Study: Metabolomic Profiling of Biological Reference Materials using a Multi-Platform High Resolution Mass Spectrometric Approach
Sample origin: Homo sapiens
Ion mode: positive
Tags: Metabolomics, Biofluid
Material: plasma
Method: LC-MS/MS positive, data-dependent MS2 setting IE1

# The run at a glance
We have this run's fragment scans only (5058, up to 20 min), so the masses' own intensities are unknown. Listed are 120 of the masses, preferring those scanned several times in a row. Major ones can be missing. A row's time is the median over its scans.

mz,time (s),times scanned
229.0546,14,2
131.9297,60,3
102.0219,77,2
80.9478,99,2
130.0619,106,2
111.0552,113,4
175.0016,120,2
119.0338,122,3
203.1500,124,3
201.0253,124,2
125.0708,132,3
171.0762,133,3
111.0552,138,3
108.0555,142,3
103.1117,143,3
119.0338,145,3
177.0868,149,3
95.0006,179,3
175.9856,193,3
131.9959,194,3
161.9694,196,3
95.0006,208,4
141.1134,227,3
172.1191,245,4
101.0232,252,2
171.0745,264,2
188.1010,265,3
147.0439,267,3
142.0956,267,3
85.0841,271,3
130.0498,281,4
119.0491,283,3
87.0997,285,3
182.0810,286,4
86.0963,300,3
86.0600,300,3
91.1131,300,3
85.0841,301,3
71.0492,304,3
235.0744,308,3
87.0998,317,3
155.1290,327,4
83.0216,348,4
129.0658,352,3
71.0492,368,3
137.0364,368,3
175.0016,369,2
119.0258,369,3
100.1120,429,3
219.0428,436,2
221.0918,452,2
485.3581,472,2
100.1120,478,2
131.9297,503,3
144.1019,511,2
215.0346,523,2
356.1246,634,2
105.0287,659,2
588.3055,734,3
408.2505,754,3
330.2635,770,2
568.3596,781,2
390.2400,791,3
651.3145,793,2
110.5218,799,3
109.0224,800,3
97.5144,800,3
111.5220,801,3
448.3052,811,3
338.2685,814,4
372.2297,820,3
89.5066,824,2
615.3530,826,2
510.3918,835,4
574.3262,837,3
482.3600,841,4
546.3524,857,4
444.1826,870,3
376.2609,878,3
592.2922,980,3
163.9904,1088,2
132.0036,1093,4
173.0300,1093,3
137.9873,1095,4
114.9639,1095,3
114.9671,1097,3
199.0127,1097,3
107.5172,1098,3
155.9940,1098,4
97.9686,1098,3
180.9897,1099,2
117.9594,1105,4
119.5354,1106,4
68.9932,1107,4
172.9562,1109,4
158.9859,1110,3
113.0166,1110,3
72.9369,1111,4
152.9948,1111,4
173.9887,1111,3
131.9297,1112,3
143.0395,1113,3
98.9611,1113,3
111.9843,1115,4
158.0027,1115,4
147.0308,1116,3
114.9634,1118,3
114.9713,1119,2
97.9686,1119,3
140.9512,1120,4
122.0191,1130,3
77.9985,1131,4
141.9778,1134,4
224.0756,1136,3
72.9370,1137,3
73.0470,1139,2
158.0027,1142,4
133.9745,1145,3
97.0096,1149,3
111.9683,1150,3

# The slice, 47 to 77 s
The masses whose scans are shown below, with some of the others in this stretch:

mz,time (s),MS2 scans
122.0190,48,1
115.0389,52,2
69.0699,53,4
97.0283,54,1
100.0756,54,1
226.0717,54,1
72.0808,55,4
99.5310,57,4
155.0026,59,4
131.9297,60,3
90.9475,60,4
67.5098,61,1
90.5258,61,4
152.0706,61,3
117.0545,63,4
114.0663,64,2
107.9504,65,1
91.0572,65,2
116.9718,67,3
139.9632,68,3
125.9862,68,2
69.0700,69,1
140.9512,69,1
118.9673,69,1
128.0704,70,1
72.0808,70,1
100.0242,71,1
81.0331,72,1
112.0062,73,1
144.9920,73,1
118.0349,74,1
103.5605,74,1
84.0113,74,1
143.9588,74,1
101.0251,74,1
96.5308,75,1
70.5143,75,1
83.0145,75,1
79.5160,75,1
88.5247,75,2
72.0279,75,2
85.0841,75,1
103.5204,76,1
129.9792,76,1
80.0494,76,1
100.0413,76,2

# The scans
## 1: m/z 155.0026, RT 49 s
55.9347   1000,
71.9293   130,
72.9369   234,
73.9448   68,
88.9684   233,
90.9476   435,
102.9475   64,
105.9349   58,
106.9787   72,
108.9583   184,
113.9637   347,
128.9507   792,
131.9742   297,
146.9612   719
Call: Reads as inorganic or metal-containing ion.

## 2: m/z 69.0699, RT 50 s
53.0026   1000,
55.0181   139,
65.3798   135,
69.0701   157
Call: Composition C5H9+; not identified further. Another ion of the same compound would help confirm this.

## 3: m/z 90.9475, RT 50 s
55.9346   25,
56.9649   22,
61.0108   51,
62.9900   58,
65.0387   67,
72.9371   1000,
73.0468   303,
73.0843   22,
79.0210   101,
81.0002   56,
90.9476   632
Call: Mass differences fit H2O to 72.9371. Formula: undetermined. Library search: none.

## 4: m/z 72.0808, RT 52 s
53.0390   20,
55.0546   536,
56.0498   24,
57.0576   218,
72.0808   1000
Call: Mass differences fit NH3 to 55.0546. Fragments: 56.0498 C3H6N+, 55.0546 C4H7+. C4H10N+; most likely C4H9N as [M+H]+. No structure assigned.
Structure candidates, most likely first:
Pyrrolidine, C1CCNC1 as [M+H]+ (12%)
1-amino-2-methylpropan-2-ol, CC(C)(O)CN as [M+H-H2O]+ (5%)
something else (83%)

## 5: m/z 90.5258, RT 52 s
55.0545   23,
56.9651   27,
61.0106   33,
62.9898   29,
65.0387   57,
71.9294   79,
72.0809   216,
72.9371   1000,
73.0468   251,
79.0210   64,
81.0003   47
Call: Formula: undetermined. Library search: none.

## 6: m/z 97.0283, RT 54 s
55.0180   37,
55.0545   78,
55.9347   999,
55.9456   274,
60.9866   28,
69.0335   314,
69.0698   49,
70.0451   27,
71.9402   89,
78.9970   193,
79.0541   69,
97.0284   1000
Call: Mass differences fit CO to 69.0335. Tentative composition C5H5O2+.

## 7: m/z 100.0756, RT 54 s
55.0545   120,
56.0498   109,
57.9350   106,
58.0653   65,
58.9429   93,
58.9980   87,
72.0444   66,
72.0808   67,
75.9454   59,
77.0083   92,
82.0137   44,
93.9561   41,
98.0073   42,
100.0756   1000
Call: Mass differences fit CO to 72.0808, C2H4 to 72.0444, C2H2O to 58.0653, CH3NO to 55.0545. Fragments: 56.0498 C3H6N+, 55.0545 C4H7+. Composition C5H10NO+; not identified further.

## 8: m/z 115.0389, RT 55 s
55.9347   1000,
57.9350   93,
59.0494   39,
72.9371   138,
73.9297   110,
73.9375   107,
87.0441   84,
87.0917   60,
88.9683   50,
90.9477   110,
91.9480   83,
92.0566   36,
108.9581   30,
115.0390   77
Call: Composition C5H7O3+; not identified further. A better scan would help confirm this. Some main peaks are unassigned, so the spectrum may be mixed.

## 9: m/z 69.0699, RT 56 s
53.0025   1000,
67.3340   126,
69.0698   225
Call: Tentative composition C5H9+. A better scan would help confirm this.

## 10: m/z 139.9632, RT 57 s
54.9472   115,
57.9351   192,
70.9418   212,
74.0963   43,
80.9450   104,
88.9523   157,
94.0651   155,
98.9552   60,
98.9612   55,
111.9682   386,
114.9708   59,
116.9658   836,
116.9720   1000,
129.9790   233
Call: Reads as inorganic or metal-containing ion.

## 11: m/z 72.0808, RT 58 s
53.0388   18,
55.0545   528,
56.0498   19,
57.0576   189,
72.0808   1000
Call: Mass differences fit NH3 to 55.0545. C4H10N+; most likely C4H9N as [M+H]+. No structure assigned.
Structure candidates, most likely first:
Pyrrolidine, C1CCNC1 as [M+H]+ (12%)
1-amino-2-methylpropan-2-ol, CC(C)(O)CN as [M+H-H2O]+ (5%)
something else (83%)

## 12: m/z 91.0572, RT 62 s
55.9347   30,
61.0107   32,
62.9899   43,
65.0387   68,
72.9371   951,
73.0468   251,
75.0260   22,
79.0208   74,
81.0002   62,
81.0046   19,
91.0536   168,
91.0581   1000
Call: Mass differences fit H2O to 73.0468. Formula: undetermined. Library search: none.

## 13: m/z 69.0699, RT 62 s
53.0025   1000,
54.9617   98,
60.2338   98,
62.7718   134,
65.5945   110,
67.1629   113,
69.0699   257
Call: Tentative composition C5H9+. A better scan would help confirm this.

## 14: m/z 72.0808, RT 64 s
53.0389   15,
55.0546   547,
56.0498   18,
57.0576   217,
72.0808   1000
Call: Mass differences fit NH3 to 55.0546. C4H10N+; most likely C4H9N as [M+H]+. No structure assigned.
Structure candidates, most likely first:
Pyrrolidine, C1CCNC1 as [M+H]+ (25%)
1-amino-2-methylpropan-2-ol, CC(C)(O)CN as [M+H-H2O]+ (5%)
something else (70%)

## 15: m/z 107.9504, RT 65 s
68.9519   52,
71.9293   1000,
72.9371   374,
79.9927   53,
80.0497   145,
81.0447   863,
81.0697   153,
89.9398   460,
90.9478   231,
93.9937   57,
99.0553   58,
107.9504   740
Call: Reads as inorganic or metal-containing ion.

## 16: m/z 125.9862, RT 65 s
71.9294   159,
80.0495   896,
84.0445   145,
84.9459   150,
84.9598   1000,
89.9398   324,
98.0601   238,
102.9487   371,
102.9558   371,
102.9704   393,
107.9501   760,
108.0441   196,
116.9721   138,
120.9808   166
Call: Reads as inorganic or metal-containing ion.

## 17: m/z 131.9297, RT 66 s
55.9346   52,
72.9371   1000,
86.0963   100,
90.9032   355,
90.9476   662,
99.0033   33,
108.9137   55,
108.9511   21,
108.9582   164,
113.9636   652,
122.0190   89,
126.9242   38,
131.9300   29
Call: Reads as inorganic or metal-containing ion.

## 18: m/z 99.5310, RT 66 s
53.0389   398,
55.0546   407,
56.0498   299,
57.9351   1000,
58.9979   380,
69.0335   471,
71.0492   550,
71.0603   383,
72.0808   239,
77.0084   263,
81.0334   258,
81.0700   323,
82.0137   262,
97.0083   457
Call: Formula: undetermined. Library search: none.

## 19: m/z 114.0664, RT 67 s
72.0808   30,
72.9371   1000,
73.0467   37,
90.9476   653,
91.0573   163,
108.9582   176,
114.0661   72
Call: Tentative composition C4H8N3O+. This spectrum alone may not be enough to confirm it. Some main peaks are unassigned, so the spectrum may be mixed.

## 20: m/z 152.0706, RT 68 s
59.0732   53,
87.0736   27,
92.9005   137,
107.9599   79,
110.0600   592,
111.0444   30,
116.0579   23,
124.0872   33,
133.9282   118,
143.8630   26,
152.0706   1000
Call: Mass differences fit C2H2O to 110.0600. Likely Acetaminophen, CC(=O)Nc1ccc(O)cc1 (C8H9NO2, [M+H]+). A better scan would help confirm this.
Structure candidates for C8H9NO2 [M+H]+, most likely first:
Acetaminophen, CC(=O)Nc1ccc(O)cc1 (78%)
something else (22%)

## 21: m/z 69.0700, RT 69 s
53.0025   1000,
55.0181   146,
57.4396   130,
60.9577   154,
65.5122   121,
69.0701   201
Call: Tentative composition C5H9+.

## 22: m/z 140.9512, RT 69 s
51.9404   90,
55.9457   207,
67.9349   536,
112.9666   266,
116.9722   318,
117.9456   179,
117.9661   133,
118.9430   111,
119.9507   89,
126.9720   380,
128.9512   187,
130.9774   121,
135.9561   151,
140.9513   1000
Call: Reads as inorganic or metal-containing ion.

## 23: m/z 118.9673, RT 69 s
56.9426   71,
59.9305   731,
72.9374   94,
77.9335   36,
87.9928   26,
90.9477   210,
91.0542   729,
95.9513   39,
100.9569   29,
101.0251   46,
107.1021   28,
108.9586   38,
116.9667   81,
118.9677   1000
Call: Reads as inorganic or metal-containing ion.

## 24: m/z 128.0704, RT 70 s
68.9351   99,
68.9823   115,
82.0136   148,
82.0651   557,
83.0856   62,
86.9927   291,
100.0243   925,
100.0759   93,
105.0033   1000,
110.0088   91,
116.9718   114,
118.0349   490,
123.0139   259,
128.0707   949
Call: Mass differences fit CH2O2 to 82.0651. Peaks explained: 100.0759 C5H10NO+, 82.0651 C5H8N+. Tentative composition C6H10NO2+. Some main peaks are unassigned, so the spectrum may be mixed.

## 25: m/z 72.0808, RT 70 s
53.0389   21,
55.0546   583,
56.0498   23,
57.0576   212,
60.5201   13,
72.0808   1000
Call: Mass differences fit NH3 to 55.0546. C4H10N+; most likely C4H9N as [M+H]+. No structure assigned.
Structure candidates, most likely first:
Pyrrolidine, C1CCNC1 as [M+H]+ (25%)
1-amino-2-methylpropan-2-ol, CC(C)(O)CN as [M+H-H2O]+ (5%)
something else (70%)

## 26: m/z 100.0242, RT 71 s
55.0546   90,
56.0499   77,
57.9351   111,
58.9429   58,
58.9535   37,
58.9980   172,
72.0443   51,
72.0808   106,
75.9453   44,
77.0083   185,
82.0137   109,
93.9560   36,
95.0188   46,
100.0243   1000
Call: Mass differences fit H2O to 82.0137. Formula: undetermined. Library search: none.

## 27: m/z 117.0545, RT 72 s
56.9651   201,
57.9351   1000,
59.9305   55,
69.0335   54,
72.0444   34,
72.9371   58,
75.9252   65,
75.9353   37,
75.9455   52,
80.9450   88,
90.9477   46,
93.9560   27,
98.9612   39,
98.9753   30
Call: C5H9O3+; most likely C5H8O3 as [M+H]+. No structure assigned.

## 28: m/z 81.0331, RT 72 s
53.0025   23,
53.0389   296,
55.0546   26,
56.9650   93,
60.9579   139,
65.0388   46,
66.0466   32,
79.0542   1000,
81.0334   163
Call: Mass differences fit CO to 53.0389. Composition C5H5O+; not identified further.

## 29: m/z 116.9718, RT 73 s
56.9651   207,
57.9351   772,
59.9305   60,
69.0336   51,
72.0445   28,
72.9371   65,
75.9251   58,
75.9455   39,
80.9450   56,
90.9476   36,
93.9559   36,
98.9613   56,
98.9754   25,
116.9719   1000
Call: Reads as inorganic or metal-containing ion.

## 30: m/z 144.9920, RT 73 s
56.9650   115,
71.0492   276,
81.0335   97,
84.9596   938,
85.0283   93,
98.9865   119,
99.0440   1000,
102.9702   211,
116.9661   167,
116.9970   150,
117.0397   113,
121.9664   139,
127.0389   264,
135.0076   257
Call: Mass differences fit CO to 116.9970, CH2O2 to 98.9865. Formula: undetermined. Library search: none.

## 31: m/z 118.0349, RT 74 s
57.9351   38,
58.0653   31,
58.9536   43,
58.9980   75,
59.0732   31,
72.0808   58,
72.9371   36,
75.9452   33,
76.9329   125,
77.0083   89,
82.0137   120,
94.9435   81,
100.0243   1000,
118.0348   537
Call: Probably not a sample metabolite as such: magnesium adduct ion, MgC2H8NO3+.

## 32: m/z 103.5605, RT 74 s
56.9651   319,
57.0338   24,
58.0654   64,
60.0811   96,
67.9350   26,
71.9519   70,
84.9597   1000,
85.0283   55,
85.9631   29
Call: Formula: undetermined. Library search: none.

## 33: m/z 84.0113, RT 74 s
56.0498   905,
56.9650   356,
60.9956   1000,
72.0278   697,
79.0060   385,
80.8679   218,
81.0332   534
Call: Formula: undetermined. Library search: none.

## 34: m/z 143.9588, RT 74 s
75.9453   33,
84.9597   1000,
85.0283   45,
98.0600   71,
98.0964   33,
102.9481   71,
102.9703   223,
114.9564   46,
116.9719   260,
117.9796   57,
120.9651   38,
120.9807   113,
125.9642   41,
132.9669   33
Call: Reads as inorganic or metal-containing ion.

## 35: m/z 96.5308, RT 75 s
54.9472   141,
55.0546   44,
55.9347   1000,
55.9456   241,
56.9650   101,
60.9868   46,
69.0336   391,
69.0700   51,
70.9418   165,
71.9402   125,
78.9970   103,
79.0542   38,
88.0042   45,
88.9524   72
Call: Formula: undetermined. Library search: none.

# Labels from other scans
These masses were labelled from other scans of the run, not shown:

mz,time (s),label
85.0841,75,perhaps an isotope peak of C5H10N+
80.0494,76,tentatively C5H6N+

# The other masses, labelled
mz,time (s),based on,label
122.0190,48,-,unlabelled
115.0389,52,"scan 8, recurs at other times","probably C5H7O3+ (the spectrum may be mixed) (perhaps background, or a peak's tail)"
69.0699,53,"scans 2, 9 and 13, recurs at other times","probably C5H9+ (perhaps background, or a peak's tail)"
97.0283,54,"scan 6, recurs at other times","tentatively C5H5O2+ (perhaps background, or a peak's tail)"
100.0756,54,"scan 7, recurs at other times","probably C5H10NO+ (perhaps background, or a peak's tail)"
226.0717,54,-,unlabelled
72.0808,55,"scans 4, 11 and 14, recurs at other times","probably C4H9N [M+H]+ (perhaps background, or a peak's tail)"
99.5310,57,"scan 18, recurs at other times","unlabelled (perhaps background, or a peak's tail)"
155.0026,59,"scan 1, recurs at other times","probably an inorganic or metal-containing ion (perhaps background, or a peak's tail)"
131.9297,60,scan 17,probably an inorganic or metal-containing ion
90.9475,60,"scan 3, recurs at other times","unlabelled (perhaps background, or a peak's tail)"
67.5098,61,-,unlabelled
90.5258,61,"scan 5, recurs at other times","unlabelled (perhaps background, or a peak's tail)"
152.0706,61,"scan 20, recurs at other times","likely Acetaminophen, C8H9NO2 [M+H]+ (perhaps background, or a peak's tail)"
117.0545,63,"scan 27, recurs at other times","probably C5H8O3 [M+H]+ (perhaps background, or a peak's tail)"
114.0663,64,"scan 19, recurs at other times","tentatively C4H8N3O+ (the spectrum may be mixed) (perhaps background, or a peak's tail)"
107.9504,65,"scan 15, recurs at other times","probably an inorganic or metal-containing ion (perhaps background, or a peak's tail)"
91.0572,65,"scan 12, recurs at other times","unlabelled (perhaps background, or a peak's tail)"
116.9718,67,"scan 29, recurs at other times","probably an inorganic or metal-containing ion (perhaps background, or a peak's tail)"
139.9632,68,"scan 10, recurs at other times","probably an inorganic or metal-containing ion (perhaps background, or a peak's tail)"
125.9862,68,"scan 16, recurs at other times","probably an inorganic or metal-containing ion (perhaps background, or a peak's tail)"
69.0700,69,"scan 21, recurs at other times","tentatively C5H9+ (perhaps background, or a peak's tail)"
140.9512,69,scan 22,probably an inorganic or metal-containing ion
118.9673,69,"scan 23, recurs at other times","probably an inorganic or metal-containing ion (perhaps background, or a peak's tail)"
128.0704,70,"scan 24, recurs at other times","tentatively C6H10NO2+ (the spectrum may be mixed) (perhaps background, or a peak's tail)"
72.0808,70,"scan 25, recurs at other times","probably C4H9N [M+H]+ (perhaps background, or a peak's tail)"
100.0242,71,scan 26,unlabelled
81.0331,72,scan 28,probably C5H5O+
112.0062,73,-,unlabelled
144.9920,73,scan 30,unlabelled
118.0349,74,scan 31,probably a magnesium adduct ion
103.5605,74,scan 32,unlabelled
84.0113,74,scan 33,unlabelled
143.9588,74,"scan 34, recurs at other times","probably an inorganic or metal-containing ion (perhaps background, or a peak's tail)"
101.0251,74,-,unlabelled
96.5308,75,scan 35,unlabelled
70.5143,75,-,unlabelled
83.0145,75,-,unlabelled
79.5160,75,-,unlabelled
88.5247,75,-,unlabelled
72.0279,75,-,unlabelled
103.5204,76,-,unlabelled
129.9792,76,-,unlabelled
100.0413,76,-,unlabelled